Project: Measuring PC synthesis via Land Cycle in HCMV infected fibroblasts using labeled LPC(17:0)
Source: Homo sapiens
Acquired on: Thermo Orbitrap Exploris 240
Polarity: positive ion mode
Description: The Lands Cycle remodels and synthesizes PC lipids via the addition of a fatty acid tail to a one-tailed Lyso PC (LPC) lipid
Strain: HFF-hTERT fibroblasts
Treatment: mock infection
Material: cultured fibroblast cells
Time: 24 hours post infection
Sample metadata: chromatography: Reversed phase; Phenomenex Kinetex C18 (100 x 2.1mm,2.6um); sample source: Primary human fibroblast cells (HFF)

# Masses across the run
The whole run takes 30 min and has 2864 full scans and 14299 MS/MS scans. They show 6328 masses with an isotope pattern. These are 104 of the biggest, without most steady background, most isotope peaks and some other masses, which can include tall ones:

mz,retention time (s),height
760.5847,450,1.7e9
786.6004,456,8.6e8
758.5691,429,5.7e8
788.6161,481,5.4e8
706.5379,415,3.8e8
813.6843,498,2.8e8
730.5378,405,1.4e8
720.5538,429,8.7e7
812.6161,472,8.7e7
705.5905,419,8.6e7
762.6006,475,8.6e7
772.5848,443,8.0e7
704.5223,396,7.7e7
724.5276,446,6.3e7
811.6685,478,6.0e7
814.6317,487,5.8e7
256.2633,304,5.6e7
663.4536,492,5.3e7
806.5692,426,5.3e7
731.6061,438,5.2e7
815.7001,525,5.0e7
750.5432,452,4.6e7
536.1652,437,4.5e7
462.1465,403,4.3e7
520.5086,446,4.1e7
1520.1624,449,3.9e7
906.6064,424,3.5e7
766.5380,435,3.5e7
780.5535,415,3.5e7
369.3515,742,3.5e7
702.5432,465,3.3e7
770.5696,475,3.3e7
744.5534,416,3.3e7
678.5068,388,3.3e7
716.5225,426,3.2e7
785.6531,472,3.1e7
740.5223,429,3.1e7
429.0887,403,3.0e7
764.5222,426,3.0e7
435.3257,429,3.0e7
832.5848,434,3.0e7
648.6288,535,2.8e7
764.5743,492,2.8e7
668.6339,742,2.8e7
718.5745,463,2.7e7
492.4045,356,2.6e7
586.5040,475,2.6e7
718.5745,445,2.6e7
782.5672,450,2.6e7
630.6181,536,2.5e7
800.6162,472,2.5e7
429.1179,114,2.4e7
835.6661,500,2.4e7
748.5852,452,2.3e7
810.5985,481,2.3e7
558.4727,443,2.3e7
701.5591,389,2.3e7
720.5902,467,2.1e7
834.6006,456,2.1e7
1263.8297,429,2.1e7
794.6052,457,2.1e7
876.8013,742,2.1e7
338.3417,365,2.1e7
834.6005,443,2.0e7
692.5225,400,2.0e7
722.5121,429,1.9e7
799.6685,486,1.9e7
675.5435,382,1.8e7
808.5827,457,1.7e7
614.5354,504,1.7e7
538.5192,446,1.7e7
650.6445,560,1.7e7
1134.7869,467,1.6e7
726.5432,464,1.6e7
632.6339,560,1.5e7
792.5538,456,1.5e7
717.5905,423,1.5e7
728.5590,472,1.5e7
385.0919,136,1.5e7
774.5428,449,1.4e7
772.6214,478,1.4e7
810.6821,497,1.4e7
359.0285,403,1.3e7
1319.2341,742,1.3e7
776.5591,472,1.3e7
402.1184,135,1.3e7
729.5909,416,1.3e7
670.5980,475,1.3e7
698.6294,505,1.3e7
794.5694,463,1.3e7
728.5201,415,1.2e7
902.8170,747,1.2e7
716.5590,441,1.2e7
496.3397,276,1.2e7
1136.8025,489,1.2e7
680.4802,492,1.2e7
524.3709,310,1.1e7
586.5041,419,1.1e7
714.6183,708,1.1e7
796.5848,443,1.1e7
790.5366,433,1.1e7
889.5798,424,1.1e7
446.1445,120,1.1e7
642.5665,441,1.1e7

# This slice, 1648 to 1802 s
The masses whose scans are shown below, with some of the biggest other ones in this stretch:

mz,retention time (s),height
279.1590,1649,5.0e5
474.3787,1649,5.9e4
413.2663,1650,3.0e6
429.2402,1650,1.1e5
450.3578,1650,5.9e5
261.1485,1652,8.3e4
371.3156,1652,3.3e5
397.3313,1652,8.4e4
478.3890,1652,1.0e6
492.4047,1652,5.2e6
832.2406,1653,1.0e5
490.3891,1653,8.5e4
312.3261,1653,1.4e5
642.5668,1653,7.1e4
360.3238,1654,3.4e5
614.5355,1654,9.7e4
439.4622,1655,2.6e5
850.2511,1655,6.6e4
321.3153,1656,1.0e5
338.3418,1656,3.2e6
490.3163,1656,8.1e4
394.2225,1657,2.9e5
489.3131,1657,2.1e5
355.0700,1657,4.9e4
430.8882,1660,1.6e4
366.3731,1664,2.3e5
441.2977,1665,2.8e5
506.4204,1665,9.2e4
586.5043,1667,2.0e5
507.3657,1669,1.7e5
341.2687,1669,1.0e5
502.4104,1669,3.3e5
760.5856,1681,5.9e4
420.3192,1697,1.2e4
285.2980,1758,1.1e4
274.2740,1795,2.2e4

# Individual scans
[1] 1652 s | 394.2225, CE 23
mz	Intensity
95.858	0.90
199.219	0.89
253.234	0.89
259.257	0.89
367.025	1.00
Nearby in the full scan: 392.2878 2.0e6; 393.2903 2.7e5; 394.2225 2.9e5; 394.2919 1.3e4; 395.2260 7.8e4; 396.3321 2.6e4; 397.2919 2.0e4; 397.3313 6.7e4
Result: Best ion formula, uncertain: C21H32NO6+. This scan alone may not settle the call.

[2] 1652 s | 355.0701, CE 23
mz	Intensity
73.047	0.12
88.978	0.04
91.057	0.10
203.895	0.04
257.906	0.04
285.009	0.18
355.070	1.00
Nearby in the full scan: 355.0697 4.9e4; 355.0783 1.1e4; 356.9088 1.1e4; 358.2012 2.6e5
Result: Reads as siloxane background ion. Confidence 0.95.

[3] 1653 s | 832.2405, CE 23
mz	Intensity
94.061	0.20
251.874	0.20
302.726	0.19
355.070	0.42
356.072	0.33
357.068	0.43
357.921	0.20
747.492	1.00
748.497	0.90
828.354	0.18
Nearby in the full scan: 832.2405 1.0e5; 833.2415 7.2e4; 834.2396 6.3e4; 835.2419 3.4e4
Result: Reads as siloxane background ion. This scan alone may not settle the call. Confidence 0.93.

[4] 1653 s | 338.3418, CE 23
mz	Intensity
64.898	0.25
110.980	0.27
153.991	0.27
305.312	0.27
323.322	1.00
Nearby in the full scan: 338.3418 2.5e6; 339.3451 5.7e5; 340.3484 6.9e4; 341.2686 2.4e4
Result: Best ion formula, uncertain: C22H44NO+. Some main peaks are unassigned, so the spectrum may be mixed.

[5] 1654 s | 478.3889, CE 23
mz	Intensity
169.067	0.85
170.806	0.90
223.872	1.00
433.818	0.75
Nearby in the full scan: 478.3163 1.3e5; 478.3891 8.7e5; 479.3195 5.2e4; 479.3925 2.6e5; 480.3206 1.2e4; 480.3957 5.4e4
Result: Best ion formula, uncertain: C29H52NO4+. Some main peaks are unassigned, so the spectrum may be mixed.

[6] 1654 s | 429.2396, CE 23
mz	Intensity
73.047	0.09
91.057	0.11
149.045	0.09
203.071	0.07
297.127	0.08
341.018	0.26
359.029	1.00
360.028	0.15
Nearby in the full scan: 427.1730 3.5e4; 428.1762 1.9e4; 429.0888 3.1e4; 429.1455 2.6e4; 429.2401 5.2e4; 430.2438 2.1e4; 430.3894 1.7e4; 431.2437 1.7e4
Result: Reads as siloxane background ion. Confidence 0.95. The spectrum may be mixed.

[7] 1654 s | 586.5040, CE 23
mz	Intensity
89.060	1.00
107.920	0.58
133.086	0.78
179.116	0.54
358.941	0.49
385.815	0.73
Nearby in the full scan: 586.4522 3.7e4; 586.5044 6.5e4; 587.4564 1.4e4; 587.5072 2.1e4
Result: The ion is C34H68NO6+. Confidence 0.96. Class: Glycerolipids. This scan alone may not settle the call.

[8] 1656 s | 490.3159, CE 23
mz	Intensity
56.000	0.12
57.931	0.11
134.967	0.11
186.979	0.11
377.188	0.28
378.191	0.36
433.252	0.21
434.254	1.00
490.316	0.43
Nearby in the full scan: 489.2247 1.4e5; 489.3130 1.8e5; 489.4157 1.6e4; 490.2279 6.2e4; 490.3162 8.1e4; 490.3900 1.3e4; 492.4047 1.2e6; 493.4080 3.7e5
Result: Neutral losses: C4H8 to 434.254. The ion is C29H46O4P+. What was isolated is the M+1 isotope of that ion.

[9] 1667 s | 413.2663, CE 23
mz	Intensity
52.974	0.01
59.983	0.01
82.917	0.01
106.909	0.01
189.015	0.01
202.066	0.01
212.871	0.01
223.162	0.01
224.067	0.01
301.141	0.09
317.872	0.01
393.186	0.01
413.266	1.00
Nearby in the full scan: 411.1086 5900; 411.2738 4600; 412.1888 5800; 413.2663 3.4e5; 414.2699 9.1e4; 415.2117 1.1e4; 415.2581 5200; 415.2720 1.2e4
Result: Assigned product ions: 301.141 C16H22NaO4+, 189.015 C8H6NaO4+. [M+Na]+ of C24H38O4; a weak lead is Dioctyl Phthalate, CCCCCCCCOC(=O)c1ccccc1C(=O)OCCCCCCCC or something close to it. Confidence 0.60.
Structure candidates for C24H38O4 [M+Na]+, most likely first: Dioctyl Phthalate, CCCCCCCCOC(=O)c1ccccc1C(=O)OCCCCCCCC 0.39 | Diisooctyl phthalate, CC(C)CCCCCOC(=O)c1ccccc1C(=O)OCCCCCC(C)C 0.04 | other 0.57

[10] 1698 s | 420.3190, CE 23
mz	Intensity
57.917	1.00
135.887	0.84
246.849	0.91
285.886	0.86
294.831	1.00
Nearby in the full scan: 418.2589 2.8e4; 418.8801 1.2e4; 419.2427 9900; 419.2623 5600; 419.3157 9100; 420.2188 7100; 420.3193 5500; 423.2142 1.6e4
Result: Best ion formula, uncertain: C26H43O4+. What was isolated is the M+1 isotope of that ion. The spectrum may be mixed.

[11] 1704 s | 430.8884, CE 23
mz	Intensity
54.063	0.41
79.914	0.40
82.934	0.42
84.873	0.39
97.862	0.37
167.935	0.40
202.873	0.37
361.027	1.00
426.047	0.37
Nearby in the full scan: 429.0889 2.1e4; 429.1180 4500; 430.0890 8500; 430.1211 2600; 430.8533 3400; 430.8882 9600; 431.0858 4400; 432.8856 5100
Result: Reads as inorganic or metal-containing ion. Confidence 0.65.

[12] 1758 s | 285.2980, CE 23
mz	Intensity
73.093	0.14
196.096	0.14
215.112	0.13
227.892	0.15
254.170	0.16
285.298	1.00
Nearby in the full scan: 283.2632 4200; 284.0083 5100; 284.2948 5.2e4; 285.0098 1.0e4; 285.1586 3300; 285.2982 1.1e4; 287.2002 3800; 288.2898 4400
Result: Best ion formula, uncertain: C18H38NO+. What was isolated is the M+1 isotope of that ion. The spectrum may be mixed.

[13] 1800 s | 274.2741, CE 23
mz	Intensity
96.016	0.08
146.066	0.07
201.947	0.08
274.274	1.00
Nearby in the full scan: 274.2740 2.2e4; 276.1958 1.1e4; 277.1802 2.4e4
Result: Best ion formula, uncertain: C16H36NO2+.

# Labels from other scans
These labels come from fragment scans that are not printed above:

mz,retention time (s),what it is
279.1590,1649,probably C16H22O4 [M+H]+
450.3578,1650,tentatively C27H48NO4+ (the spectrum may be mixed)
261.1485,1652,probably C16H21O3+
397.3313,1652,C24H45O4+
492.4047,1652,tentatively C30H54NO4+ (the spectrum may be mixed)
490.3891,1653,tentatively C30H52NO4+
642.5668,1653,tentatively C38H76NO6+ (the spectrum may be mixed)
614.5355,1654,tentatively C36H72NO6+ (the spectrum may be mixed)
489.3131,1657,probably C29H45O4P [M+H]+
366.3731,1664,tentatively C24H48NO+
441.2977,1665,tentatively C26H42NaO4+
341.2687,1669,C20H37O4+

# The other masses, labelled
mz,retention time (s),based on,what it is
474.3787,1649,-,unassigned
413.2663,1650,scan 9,"tentatively Dioctyl Phthalate or an isomer, C24H38O4 [M+Na]+, usually a lab contaminant"
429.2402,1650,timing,"probably [M+K]+ of the molecule that gives 413.2663 (tentatively Dioctyl Phthalate or an isomer), usually a lab contaminant"
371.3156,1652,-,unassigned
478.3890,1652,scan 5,tentatively C29H52NO4+ (the spectrum may be mixed)
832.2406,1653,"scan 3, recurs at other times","probably a siloxane background ion (perhaps background, or a peak's tail)"
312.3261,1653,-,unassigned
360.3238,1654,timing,probably [M+Na]+ of the molecule that gives 338.3418 (tentatively C22H43NO)
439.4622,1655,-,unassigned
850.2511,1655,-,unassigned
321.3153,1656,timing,probably [M+H-NH3]+ of the molecule that gives 338.3418 (tentatively C22H43NO)
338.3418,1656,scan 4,"tentatively C22H44NO+ (the spectrum may be mixed), which with 360.3238 and 321.3153 fits [M+H]+ of C22H43NO"
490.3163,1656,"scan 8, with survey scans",probably an isotope peak of 489.3131
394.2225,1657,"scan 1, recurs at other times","tentatively C21H32NO6+ (perhaps background, or a peak's tail)"
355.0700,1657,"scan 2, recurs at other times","probably a siloxane background ion (perhaps background, or a peak's tail)"
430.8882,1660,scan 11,probably an inorganic or metal-containing ion
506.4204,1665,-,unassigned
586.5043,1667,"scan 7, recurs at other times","probably C34H68NO6+ (perhaps background, or a peak's tail)"
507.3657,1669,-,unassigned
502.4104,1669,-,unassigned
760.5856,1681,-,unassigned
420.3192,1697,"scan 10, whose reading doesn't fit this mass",unassigned
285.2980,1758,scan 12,perhaps an isotope peak of C18H38NO+
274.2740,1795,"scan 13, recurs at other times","tentatively C16H36NO2+ (perhaps background, or a peak's tail)"

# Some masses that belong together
- At 1650 s, 2 masses probably come from one molecule, tentatively Dioctyl Phthalate or an isomer (C24H38O4), usually a lab contaminant: 413.2663 [M+Na]+ and 429.2402 [M+K]+.
- At 1656 s, 3 masses probably come from one molecule, C22H43NO: 338.3418 [M+H]+, 360.3238 [M+Na]+ and 321.3153 [M+H-NH3]+.